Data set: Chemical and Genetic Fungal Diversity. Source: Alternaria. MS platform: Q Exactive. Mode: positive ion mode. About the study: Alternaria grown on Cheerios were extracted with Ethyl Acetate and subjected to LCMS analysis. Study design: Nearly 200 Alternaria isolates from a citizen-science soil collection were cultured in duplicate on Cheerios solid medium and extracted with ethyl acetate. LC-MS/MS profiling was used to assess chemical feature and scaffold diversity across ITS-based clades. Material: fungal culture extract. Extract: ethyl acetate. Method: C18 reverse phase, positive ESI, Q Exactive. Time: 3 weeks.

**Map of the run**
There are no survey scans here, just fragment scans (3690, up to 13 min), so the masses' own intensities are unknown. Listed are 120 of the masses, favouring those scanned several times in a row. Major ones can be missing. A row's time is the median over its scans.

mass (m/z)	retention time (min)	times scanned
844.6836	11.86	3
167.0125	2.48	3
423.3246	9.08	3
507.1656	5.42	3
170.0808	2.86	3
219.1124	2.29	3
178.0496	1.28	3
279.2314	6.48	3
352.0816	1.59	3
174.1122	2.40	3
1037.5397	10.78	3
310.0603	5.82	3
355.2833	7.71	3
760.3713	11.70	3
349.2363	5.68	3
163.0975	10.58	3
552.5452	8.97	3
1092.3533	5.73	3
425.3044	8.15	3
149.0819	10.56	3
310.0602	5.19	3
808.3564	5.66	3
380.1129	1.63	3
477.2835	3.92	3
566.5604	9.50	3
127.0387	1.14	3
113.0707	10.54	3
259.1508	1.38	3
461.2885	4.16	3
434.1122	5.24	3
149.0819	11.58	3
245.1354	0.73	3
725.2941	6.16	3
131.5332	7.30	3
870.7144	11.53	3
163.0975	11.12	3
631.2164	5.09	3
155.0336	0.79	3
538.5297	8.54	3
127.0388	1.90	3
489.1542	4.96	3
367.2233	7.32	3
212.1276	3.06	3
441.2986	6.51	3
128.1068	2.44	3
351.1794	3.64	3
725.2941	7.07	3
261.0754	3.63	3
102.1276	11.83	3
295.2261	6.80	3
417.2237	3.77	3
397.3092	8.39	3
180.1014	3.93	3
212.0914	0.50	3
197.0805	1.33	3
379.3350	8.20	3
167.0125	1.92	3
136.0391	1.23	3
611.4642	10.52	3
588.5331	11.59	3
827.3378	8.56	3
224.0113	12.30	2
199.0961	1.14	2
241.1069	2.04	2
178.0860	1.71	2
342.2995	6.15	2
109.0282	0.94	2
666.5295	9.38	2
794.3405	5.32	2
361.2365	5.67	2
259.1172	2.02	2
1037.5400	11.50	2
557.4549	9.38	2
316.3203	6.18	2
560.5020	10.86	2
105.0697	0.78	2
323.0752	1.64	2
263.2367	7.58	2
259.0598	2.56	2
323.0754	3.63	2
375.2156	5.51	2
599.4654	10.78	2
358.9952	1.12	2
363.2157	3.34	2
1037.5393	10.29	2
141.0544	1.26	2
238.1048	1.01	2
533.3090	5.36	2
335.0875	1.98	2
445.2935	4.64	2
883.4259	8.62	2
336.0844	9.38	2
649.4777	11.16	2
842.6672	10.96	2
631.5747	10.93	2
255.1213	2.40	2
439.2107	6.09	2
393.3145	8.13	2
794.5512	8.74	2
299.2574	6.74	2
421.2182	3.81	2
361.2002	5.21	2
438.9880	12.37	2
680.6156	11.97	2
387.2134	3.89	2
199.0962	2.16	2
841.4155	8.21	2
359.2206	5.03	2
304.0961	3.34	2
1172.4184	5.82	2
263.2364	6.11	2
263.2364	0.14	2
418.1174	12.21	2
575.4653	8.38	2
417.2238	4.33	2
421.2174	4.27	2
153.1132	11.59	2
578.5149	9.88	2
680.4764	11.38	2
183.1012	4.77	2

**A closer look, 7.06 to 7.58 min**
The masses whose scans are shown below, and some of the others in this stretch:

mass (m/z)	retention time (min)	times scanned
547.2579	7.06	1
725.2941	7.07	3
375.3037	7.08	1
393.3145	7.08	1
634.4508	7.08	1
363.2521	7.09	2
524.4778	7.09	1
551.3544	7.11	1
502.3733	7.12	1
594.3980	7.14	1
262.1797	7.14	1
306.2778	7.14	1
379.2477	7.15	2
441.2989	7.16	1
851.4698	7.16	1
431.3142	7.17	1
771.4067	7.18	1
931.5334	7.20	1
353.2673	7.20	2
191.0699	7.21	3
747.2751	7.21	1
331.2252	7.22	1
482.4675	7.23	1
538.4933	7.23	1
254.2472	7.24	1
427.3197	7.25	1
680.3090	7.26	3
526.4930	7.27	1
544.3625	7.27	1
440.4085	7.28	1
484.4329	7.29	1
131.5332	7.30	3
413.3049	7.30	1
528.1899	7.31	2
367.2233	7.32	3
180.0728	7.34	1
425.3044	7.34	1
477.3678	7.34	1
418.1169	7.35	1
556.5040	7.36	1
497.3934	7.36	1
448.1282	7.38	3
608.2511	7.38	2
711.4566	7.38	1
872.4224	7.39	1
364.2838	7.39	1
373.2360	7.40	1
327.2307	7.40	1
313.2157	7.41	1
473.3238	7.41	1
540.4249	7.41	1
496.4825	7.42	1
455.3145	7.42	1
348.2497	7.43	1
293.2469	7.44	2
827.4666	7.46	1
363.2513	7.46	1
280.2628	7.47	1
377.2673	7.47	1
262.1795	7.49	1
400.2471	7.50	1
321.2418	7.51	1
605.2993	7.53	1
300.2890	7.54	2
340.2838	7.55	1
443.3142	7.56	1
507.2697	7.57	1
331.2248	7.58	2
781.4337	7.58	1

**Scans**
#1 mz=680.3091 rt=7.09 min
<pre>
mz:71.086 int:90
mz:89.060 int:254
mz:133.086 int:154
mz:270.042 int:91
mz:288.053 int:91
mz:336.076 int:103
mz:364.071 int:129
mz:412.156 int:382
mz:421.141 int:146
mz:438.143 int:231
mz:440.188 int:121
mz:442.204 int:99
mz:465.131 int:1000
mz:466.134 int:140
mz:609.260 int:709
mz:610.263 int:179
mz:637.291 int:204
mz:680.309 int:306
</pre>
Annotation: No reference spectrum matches. Formula: undetermined. By mass alone: 133.086 C6H13O3+, 89.060 C4H9O2+, 71.086 C5H11+. Possible markers: 133.086 (polyethylene glycol unit), 89.060 (polyethylene glycol unit).

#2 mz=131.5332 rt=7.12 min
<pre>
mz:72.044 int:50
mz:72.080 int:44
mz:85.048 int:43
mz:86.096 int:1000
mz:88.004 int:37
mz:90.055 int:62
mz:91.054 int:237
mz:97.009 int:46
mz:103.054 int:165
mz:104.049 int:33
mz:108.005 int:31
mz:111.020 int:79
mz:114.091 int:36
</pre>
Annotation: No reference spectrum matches. Formula: undetermined.

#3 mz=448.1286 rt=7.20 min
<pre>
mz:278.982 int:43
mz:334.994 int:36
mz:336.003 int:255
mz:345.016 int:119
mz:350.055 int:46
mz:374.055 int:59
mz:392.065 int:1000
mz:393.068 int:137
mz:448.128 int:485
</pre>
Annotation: Likely metal adduct ion. (p = 0.50)

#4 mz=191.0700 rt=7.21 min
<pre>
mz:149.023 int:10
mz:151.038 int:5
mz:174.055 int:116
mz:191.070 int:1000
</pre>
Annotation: Likely calcium adduct ion: CaC5H15N2O3+. A better scan would help confirm this. (p = 0.73)

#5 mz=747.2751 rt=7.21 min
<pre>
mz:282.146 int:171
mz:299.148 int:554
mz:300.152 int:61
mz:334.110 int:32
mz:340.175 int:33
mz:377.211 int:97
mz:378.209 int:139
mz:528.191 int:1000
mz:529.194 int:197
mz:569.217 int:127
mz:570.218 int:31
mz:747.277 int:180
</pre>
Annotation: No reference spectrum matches. Formula: undetermined.

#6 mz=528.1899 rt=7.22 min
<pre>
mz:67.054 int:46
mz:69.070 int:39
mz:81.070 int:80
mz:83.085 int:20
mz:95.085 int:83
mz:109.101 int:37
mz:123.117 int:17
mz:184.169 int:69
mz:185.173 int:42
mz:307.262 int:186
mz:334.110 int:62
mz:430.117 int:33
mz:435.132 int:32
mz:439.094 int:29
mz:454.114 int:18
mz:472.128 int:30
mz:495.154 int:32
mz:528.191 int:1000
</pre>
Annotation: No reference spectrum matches. Formula candidates: C24H36NO8P2+ 0.14. Precursor loses C4H8 to 472.128. By mass alone: 123.117 C9H15+, 109.101 C8H13+, 95.085 C7H11+, 83.085 C6H11+, 81.070 C6H9+, 69.070 C5H9+, 67.054 C5H7+.

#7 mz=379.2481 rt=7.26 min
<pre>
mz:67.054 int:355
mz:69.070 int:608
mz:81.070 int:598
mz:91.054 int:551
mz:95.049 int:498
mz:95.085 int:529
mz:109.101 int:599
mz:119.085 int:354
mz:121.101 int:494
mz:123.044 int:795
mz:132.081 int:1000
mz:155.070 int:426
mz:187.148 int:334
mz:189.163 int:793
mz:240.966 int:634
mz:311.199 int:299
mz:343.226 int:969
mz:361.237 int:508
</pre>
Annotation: Ion C22H35O5+, likely [M+H]+ of C22H34O5; structure open. (p = 0.96).
Peaks:
  m/z 67.054 C5H7+
  m/z 69.070 C5H9+
  m/z 81.070 C6H9+
  m/z 91.054 C7H7+
  m/z 95.049 C6H7O+
  m/z 95.085 C7H11+
  m/z 109.101 C8H13+
  m/z 119.085 C9H11+
  m/z 123.044 C7H7O2+
  m/z 155.070 C8H11O3+
  m/z 187.148 C14H19+
  m/z 189.163 C14H21+
  m/z 311.199 C21H27O2+
  m/z 343.226 C22H31O3+ (loss of 2 H2O)
  m/z 361.237 C22H33O4+ (loss of H2O)

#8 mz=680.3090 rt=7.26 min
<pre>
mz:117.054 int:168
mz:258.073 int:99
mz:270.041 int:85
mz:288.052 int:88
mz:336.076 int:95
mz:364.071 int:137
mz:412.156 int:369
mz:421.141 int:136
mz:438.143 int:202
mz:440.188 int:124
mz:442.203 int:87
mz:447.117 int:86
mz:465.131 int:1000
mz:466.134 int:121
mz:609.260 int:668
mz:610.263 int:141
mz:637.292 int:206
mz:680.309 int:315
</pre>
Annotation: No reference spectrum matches. Formula: undetermined. By mass alone: 117.054 C5H9O3+.

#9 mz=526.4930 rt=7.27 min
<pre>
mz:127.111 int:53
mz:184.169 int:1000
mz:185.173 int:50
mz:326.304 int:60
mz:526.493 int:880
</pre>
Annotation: Ion C31H64N3O3+, likely [M+H]+ of C31H63N3O3; structure open. (p = 0.70).
Peaks:
  m/z 127.111 C8H15O+
  m/z 184.169 C11H22NO+
  m/z 326.304 C20H40NO2+
  m/z 526.493 C31H64N3O3+ precursor
Structure candidates for C31H63N3O3 [M+H]+, most likely first:
  CCCCCCCC(=O)NCCCNCCCCNC(=O)CCCCCCCCCCCCCCCO (in silico) 0.06
  CCCCCCCCCCCCCC(O)CC(=O)NCCCCNCCCNC(=O)CCCCCCC (in silico) 0.04
  something else 0.90

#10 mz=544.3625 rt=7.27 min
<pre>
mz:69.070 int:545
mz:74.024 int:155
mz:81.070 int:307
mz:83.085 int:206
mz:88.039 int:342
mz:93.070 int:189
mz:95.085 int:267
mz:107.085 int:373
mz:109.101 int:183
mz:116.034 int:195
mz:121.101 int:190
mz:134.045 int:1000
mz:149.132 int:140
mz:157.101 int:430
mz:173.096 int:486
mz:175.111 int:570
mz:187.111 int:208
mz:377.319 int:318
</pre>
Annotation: Ion C32H50NO6+, likely [M+H]+ of C32H49NO6; structure open. (p = 0.91).
Peaks:
  m/z 69.070 C5H9+
  m/z 74.024 C2H4NO2+
  m/z 81.070 C6H9+
  m/z 83.085 C6H11+
  m/z 88.039 C3H6NO2+
  m/z 93.070 C7H9+
  m/z 95.085 C7H11+
  m/z 107.085 C8H11+
  m/z 109.101 C8H13+
  m/z 116.034 C4H6NO3+
  m/z 134.045 C4H8NO4+
  m/z 149.132 C11H17+
  m/z 157.101 C12H13+
  m/z 173.096 C12H13O+
  m/z 175.111 C12H15O+
  m/z 187.111 C13H15O+
  m/z 377.319 C28H41+

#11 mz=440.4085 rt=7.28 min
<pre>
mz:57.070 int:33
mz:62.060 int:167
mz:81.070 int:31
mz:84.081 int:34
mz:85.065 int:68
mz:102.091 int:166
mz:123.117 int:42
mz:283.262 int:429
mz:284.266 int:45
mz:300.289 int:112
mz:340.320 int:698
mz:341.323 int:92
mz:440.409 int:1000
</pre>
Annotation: Ion C27H54NO3+, likely [M+H]+ of C27H53NO3; structure open. (p = 0.98).
Peaks:
  m/z 57.070 C4H9+
  m/z 62.060 C2H8NO+
  m/z 81.070 C6H9+
  m/z 84.081 C5H10N+
  m/z 85.065 C5H9O+
  m/z 102.091 C5H12NO+
  m/z 123.117 C9H15+
  m/z 283.262 C18H35O2+
  m/z 300.289 C18H38NO2+
  m/z 340.320 C21H42NO2+
  m/z 440.409 C27H54NO3+ precursor
Structure candidates for C27H53NO3 [M+H]+, most likely first:
  CCCCCCCCCCCCCCCC(=O)OCCN1C(C)(C)CC(O)CC1(C)C (in silico) 0.20
  something else 0.80

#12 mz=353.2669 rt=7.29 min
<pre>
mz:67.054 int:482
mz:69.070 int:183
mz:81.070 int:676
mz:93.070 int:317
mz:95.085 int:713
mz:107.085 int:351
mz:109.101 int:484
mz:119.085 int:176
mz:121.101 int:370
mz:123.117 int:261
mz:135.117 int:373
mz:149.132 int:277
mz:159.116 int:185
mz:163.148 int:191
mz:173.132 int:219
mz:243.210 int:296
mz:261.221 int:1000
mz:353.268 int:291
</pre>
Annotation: Lipid MG 18:3 (C21H36O4, [M+H]+); chains and positions are not fixed. (p = 0.93).
Peaks:
  m/z 67.054 C5H7+
  m/z 69.070 C5H9+
  m/z 81.070 C6H9+
  m/z 93.070 C7H9+
  m/z 95.085 C7H11+
  m/z 107.085 C8H11+
  m/z 109.101 C8H13+
  m/z 119.085 C9H11+
  m/z 123.117 C9H15+
  m/z 135.117 C10H15+
  m/z 149.132 C11H17+
  m/z 159.116 C12H15+
  m/z 163.148 C12H19+
  m/z 173.132 C13H17+
  m/z 243.210 C18H27+
  m/z 261.221 C18H29O+ (loss of C3H8O3)
  m/z 353.268 C21H37O4+ precursor

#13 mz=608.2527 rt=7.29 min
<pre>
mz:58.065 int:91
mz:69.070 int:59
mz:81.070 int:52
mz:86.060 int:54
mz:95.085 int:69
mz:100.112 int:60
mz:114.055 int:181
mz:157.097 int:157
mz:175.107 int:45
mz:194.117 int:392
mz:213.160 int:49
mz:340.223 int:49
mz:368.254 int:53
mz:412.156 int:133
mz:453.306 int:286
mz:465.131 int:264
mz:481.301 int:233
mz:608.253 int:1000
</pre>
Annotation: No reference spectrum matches. Formula: undetermined. By mass alone: 157.097 C7H13N2O2+, 114.055 C5H8NO2+, 100.112 C6H14N+, 95.085 C7H11+, 86.060 C4H8NO+, 81.070 C6H9+, 69.070 C5H9+, 58.065 C3H8N+.

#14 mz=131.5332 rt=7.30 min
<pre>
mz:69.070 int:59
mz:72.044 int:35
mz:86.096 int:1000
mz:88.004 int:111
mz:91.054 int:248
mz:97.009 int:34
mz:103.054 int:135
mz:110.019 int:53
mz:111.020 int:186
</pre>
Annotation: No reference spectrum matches. Formula: undetermined.

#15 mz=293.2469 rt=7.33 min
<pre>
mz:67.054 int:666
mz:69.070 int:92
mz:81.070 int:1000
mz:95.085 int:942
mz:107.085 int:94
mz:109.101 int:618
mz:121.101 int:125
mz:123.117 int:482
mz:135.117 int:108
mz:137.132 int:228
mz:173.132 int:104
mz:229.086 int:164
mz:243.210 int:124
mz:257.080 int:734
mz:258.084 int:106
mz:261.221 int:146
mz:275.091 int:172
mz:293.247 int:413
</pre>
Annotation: Composition C19H33O2+; not identified further. (p = 0.99).
Peaks:
  m/z 67.054 C5H7+
  m/z 69.070 C5H9+
  m/z 81.070 C6H9+
  m/z 95.085 C7H11+
  m/z 107.085 C8H11+
  m/z 109.101 C8H13+
  m/z 123.117 C9H15+
  m/z 135.117 C10H15+
  m/z 137.132 C10H17+
  m/z 243.210 C18H27+
  m/z 261.221 C18H29O+ (loss of CH4O)
  m/z 293.247 C19H33O2+ precursor

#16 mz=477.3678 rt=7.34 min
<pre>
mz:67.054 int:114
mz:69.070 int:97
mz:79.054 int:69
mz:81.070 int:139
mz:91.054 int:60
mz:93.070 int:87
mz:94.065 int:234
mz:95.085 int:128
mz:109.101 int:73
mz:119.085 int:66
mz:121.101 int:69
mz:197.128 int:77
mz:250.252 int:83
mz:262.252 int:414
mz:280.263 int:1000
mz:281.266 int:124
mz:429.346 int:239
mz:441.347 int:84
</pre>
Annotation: Ion formula probably C28H49N2O4+. (p = 0.77).
Peaks:
  m/z 67.054 C5H7+
  m/z 69.070 C5H9+
  m/z 79.054 C6H7+
  m/z 81.070 C6H9+
  m/z 91.054 C7H7+
  m/z 93.070 C7H9+
  m/z 94.065 C6H8N+
  m/z 95.085 C7H11+
  m/z 109.101 C8H13+
  m/z 119.085 C9H11+
  m/z 197.128 C10H17N2O2+
  m/z 250.252 C17H32N+
  m/z 262.252 C18H32N+
  m/z 280.263 C18H34NO+
  m/z 429.346 C27H45N2O2+ (loss of CH4O2)
  m/z 441.347 C28H45N2O2+ (loss of 2 H2O)

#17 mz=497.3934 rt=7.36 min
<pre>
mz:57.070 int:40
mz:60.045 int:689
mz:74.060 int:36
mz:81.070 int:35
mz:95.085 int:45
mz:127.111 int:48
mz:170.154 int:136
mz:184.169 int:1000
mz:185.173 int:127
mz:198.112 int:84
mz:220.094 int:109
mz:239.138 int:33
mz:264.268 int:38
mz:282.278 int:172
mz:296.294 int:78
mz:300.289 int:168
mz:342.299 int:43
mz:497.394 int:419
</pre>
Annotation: Ion C28H53N2O5+; neutral C28H52N2O5, RDBE 4; structure open.
Peaks:
  m/z 57.070 C4H9+
  m/z 60.045 C2H6NO+
  m/z 95.085 C7H11+
  m/z 127.111 C8H15O+
  m/z 170.154 C10H20NO+
  m/z 184.169 C11H22NO+
  m/z 198.112 C10H16NO3+
  m/z 282.278 C18H36NO+
  m/z 296.294 C19H38NO+
  m/z 300.289 C18H38NO2+
  m/z 342.299 C20H40NO3+
  m/z 497.394 C28H53N2O5+ precursor

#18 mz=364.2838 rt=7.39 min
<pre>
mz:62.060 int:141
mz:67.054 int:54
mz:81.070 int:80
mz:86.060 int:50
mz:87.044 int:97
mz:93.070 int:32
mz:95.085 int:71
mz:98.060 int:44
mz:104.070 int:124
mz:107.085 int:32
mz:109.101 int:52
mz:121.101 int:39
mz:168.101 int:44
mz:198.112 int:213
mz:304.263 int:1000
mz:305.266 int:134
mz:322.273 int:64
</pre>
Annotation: Composition C22H38NO3+; not identified further. (p = 0.99).
Peaks:
  m/z 62.060 C2H8NO+
  m/z 67.054 C5H7+
  m/z 81.070 C6H9+
  m/z 86.060 C4H8NO+
  m/z 87.044 C4H7O2+
  m/z 95.085 C7H11+
  m/z 98.060 C5H8NO+
  m/z 104.070 C4H10NO2+
  m/z 109.101 C8H13+
  m/z 168.101 C9H14NO2+
  m/z 198.112 C10H16NO3+
  m/z 304.263 C20H34NO+ (loss of C2H4O2)
  m/z 322.273 C20H36NO2+ (loss of C2H2O)
Structure candidates for C22H37NO3 [M+H]+, most likely first:
  CCC=CCC=CCC=CCCCCCCCC(=O)NCCOC(C)=O (in silico) 0.10
  something else 0.90

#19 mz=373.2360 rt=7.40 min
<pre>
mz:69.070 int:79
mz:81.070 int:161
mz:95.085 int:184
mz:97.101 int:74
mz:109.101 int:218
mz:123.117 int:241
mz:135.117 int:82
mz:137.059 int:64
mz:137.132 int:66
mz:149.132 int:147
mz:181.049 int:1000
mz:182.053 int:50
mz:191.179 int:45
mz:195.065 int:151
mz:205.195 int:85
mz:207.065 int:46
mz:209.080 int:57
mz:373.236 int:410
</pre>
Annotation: Composition C23H33O4+; not identified further. (p = 0.93).
Peaks:
  m/z 69.070 C5H9+
  m/z 81.070 C6H9+
  m/z 95.085 C7H11+
  m/z 97.101 C7H13+
  m/z 109.101 C8H13+
  m/z 123.117 C9H15+
  m/z 135.117 C10H15+
  m/z 137.059 C8H9O2+
  m/z 137.132 C10H17+
  m/z 149.132 C11H17+
  m/z 181.049 C9H9O4+
  m/z 191.179 C14H23+
  m/z 195.065 C10H11O4+
  m/z 205.195 C15H25+
  m/z 207.065 C11H11O4+
  m/z 209.080 C11H13O4+
  m/z 373.236 C23H33O4+ precursor

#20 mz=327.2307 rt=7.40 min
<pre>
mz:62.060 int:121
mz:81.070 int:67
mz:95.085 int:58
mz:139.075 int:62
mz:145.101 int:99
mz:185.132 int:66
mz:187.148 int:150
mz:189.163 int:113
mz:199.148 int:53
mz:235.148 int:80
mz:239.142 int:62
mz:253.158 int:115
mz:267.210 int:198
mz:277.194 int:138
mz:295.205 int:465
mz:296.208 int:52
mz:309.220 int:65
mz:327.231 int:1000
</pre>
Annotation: Composition C22H31O2+; not identified further. (p = 1.00).
Peaks:
  m/z 81.070 C6H9+
  m/z 95.085 C7H11+
  m/z 139.075 C8H11O2+
  m/z 145.101 C11H13+
  m/z 185.132 C14H17+
  m/z 187.148 C14H19+
  m/z 189.163 C14H21+
  m/z 199.148 C15H19+
  m/z 239.142 C17H19O+ (loss of C5H12O)
  m/z 253.158 C18H21O+ (loss of C4H10O)
  m/z 267.210 C20H27+ (loss of C2H4O2)
  m/z 277.194 C21H25+
  m/z 295.205 C21H27O+ (loss of CH4O)
  m/z 309.220 C22H29O+ (loss of H2O)
  m/z 327.231 C22H31O2+ precursor

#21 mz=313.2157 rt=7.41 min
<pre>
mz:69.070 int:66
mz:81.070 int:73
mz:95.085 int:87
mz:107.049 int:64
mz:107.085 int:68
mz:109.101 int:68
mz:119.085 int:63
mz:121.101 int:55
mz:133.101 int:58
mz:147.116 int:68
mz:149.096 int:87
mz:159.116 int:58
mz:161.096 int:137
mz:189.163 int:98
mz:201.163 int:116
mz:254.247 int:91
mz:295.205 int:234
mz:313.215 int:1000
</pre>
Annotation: Composition C21H29O2+; not identified further. (p = 1.00).
Peaks:
  m/z 69.070 C5H9+
  m/z 81.070 C6H9+
  m/z 95.085 C7H11+
  m/z 107.049 C7H7O+
  m/z 107.085 C8H11+
  m/z 109.101 C8H13+
  m/z 119.085 C9H11+
  m/z 133.101 C10H13+
  m/z 147.116 C11H15+
  m/z 149.096 C10H13O+
  m/z 159.116 C12H15+
  m/z 161.096 C11H13O+
  m/z 189.163 C14H21+
  m/z 201.163 C15H21+
  m/z 295.205 C21H27O+ (loss of H2O)
  m/z 313.215 C21H29O2+ precursor

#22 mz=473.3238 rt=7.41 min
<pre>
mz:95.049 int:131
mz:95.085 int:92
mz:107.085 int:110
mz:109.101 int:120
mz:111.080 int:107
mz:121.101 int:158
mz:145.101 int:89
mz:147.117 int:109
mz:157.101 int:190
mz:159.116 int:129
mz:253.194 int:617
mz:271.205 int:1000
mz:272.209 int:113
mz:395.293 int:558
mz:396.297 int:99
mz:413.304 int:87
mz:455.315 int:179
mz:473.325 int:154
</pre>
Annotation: Ion C29H45O5+, likely [M+H]+ of C29H44O5; structure open. (p = 0.98).
Peaks:
  m/z 95.049 C6H7O+
  m/z 95.085 C7H11+
  m/z 107.085 C8H11+
  m/z 109.101 C8H13+
  m/z 111.080 C7H11O+
  m/z 145.101 C11H13+
  m/z 147.117 C11H15+
  m/z 157.101 C12H13+
  m/z 159.116 C12H15+
  m/z 253.194 C19H25+
  m/z 271.205 C19H27O+
  m/z 395.293 C27H39O2+ (loss of C2H6O3)
  m/z 413.304 C27H41O3+ (loss of C2H4O2)
  m/z 455.315 C29H43O4+ (loss of H2O)
  m/z 473.325 C29H45O5+ precursor

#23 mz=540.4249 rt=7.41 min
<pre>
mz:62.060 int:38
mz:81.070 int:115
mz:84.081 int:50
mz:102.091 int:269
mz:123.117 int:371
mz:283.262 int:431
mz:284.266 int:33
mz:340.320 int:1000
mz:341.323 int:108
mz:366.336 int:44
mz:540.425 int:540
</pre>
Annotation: Composition C31H58NO6+; not identified further. (p = 0.99).
Peaks:
  m/z 81.070 C6H9+
  m/z 84.081 C5H10N+
  m/z 102.091 C5H12NO+
  m/z 123.117 C9H15+
  m/z 283.262 C18H35O2+
  m/z 340.320 C21H42NO2+
  m/z 366.336 C23H44NO2+
  m/z 540.425 C31H58NO6+ precursor

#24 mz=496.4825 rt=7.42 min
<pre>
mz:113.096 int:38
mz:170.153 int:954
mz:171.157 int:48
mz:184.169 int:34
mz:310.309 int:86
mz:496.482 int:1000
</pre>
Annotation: Ion C30H62N3O2+, likely [M+H]+ of C30H61N3O2; structure open. (p = 0.92).
Peaks:
  m/z 170.153 C10H20NO+
  m/z 310.309 C20H40NO+
  m/z 496.482 C30H62N3O2+ precursor
Structure candidates for C30H61N3O2 [M+H]+, most likely first:
  CCCCCCCCCCCCCCCC(=O)NCCCCNCCCNC(=O)CCCCCC (in silico) 0.11
  something else 0.89

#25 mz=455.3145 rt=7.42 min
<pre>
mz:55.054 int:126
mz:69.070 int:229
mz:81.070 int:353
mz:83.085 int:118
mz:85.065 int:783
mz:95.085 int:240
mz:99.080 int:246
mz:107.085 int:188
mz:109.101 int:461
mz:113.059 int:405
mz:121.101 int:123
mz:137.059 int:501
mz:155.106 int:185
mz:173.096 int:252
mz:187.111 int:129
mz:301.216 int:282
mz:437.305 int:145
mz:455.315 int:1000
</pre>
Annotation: Appears at about the same time as scan 22, and the two masses fit one molecule, C29H44O5, as [M+H]+ there and [M+H-H2O]+ here. So this ion is probably C29H43O4+.
Peaks:
  m/z 55.054 C4H7+
  m/z 69.070 C5H9+
  m/z 81.070 C6H9+
  m/z 83.085 C6H11+
  m/z 85.065 C5H9O+
  m/z 95.085 C7H11+
  m/z 99.080 C6H11O+
  m/z 107.085 C8H11+
  m/z 109.101 C8H13+
  m/z 113.059 C6H9O2+
  m/z 137.059 C8H9O2+
  m/z 155.106 C9H15O2+
  m/z 173.096 C12H13O+
  m/z 187.111 C13H15O+
  m/z 301.216 C20H29O2+
  m/z 437.305 C29H41O3+ (loss of H2O)
  m/z 455.315 C29H43O4+ precursor

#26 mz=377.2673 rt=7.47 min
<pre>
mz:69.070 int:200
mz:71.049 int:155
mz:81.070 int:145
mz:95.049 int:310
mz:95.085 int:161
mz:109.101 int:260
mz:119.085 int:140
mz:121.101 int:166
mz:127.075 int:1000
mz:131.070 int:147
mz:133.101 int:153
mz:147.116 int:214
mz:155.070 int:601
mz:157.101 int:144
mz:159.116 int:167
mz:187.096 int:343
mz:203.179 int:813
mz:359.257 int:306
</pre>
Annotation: Composition C23H37O4+; not identified further. (p = 1.00).
Peaks:
  m/z 69.070 C5H9+
  m/z 71.049 C4H7O+
  m/z 81.070 C6H9+
  m/z 95.049 C6H7O+
  m/z 95.085 C7H11+
  m/z 109.101 C8H13+
  m/z 119.085 C9H11+
  m/z 127.075 C7H11O2+
  m/z 131.070 C6H11O3+
  m/z 133.101 C10H13+
  m/z 147.116 C11H15+
  m/z 155.070 C8H11O3+
  m/z 157.101 C12H13+
  m/z 159.116 C12H15+
  m/z 187.096 C9H15O4+
  m/z 203.179 C15H23+
  m/z 359.257 C23H35O3+ (loss of H2O)

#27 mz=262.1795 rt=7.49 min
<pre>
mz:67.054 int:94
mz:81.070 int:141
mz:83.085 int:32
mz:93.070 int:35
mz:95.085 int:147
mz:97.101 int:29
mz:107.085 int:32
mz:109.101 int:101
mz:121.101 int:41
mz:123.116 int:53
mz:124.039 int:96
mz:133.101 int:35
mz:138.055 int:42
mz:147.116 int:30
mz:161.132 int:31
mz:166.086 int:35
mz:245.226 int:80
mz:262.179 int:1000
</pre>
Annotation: Composition C16H24NO2+; not identified further. (p = 0.99).
Peaks:
  m/z 67.054 C5H7+
  m/z 81.070 C6H9+
  m/z 83.085 C6H11+
  m/z 93.070 C7H9+
  m/z 95.085 C7H11+
  m/z 97.101 C7H13+
  m/z 107.085 C8H11+
  m/z 109.101 C8H13+
  m/z 123.116 C9H15+
  m/z 124.039 C6H6NO2+
  m/z 133.101 C10H13+
  m/z 138.055 C7H8NO2+
  m/z 147.116 C11H15+
  m/z 161.132 C12H17+
  m/z 166.086 C9H12NO2+ (loss of C7H12)
  m/z 262.179 C16H24NO2+ precursor

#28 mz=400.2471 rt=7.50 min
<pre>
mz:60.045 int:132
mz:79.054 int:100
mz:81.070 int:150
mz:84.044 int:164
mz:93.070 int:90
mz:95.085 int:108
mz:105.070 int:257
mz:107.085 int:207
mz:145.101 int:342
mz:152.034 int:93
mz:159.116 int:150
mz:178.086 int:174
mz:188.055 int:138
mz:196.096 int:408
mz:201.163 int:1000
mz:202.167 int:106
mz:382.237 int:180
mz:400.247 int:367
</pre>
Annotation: Tentative: Altersetin (C24H33NO4, [M+H]+), C(C=CC)=CC1C=CC2CC(C)CCC2C1(C)C(O)=C1C(=O)C(C(C)O)N=C1O, or a close isomer. Alternative with the same formula: CC=CC=CC1C=CC2CC(C)CCC2C1(C)C(=O)c1c(O)[nH]c(C(C)O)c1O.
Peaks:
  m/z 79.054 C6H7+
  m/z 81.070 C6H9+
  m/z 84.044 C4H6NO+
  m/z 93.070 C7H9+
  m/z 95.085 C7H11+
  m/z 105.070 C8H9+
  m/z 107.085 C8H11+
  m/z 145.101 C11H13+
  m/z 152.034 C7H6NO3+
  m/z 159.116 C12H15+
  m/z 178.086 C10H12NO2+
  m/z 196.096 C10H14NO3+
  m/z 201.163 C15H21+
  m/z 382.237 C24H32NO3+ (loss of H2O)
  m/z 400.247 C24H34NO4+ precursor

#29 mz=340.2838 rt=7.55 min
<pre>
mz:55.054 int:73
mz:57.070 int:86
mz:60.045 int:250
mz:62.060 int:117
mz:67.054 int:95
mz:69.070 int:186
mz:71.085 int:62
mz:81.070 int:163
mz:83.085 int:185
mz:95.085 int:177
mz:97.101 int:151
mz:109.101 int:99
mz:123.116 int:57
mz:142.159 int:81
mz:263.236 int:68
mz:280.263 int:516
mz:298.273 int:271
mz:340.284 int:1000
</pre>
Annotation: Ion C20H38NO3+, likely [M+H]+ of C20H37NO3; structure open. (p = 0.79). Class: Fatty Acyls.
Peaks:
  m/z 55.054 C4H7+
  m/z 57.070 C4H9+
  m/z 60.045 C2H6NO+
  m/z 62.060 C2H8NO+
  m/z 67.054 C5H7+
  m/z 69.070 C5H9+
  m/z 71.085 C5H11+
  m/z 81.070 C6H9+
  m/z 83.085 C6H11+
  m/z 95.085 C7H11+
  m/z 97.101 C7H13+
  m/z 109.101 C8H13+
  m/z 123.116 C9H15+
  m/z 142.159 C9H20N+
  m/z 263.236 C18H31O+ (loss of C2H7NO2)
  m/z 280.263 C18H34NO+ (loss of C2H4O2)
  m/z 298.273 C18H36NO2+ (loss of C2H2O)
  m/z 340.284 C20H38NO3+ precursor

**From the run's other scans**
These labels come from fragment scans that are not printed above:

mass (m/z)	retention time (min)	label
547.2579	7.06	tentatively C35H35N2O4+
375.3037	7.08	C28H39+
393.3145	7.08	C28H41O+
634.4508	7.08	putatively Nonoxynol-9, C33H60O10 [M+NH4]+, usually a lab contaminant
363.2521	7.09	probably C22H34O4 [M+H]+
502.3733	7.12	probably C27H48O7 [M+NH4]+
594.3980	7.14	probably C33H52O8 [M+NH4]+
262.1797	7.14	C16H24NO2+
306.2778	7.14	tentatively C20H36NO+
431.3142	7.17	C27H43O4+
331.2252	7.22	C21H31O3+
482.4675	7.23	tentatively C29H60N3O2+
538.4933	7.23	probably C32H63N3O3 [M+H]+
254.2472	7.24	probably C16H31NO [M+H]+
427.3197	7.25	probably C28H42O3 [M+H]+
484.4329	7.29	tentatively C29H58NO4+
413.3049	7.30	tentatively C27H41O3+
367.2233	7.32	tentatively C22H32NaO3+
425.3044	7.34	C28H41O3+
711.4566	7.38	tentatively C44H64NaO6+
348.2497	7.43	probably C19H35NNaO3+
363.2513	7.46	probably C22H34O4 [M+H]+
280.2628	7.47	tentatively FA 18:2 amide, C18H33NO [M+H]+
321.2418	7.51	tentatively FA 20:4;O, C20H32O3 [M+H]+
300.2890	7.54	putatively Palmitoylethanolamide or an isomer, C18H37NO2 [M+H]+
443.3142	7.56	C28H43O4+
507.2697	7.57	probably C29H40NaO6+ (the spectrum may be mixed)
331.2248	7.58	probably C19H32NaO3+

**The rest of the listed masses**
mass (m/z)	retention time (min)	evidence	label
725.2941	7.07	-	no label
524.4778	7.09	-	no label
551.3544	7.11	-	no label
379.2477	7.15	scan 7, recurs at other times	probably C22H34O5 [M+H]+ (perhaps background, or a peak's tail)
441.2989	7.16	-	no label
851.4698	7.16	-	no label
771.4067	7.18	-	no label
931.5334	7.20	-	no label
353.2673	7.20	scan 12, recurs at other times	MG 18:3, C21H36O4 [M+H]+ (perhaps background, or a peak's tail)
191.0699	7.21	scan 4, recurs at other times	probably a calcium adduct ion (perhaps background, or a peak's tail)
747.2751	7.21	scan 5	no label
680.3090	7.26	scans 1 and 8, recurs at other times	no label (perhaps background, or a peak's tail)
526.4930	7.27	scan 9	probably C31H63N3O3 [M+H]+
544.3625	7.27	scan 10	probably C32H49NO6 [M+H]+
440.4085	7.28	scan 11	probably C27H53NO3 [M+H]+
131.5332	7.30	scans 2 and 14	no label
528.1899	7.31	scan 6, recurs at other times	no label (perhaps background, or a peak's tail)
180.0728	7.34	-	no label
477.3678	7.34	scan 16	tentatively C28H49N2O4+
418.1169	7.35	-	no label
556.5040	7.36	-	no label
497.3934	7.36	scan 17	C28H53N2O5+
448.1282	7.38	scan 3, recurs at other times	probably a metal adduct ion (perhaps background, or a peak's tail)
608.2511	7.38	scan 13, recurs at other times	no label (perhaps background, or a peak's tail)
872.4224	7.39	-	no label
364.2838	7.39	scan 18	C22H38NO3+
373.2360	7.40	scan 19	C23H33O4+
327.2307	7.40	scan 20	C22H31O2+
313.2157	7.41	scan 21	C21H29O2+
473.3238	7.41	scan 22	probably C29H44O5 [M+H]+
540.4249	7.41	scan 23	C31H58NO6+
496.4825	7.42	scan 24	probably C30H61N3O2 [M+H]+
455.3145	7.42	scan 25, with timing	probably [M+H-H2O]+ of the molecule that gives 473.3238 (C29H44O5)
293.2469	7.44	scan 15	C19H33O2+
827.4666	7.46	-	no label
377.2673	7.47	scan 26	C23H37O4+
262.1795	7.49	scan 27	C16H24NO2+
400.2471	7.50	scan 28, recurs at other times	tentatively Altersetin or an isomer, C24H33NO4 [M+H]+ (perhaps background, or a peak's tail)
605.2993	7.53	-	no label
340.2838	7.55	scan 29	probably C20H37NO3 [M+H]+
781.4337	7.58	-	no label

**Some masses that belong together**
- At 7.41 min, 2 masses probably come from one molecule, C29H44O5: 473.3238 [M+H]+ and 455.3145 [M+H-H2O]+.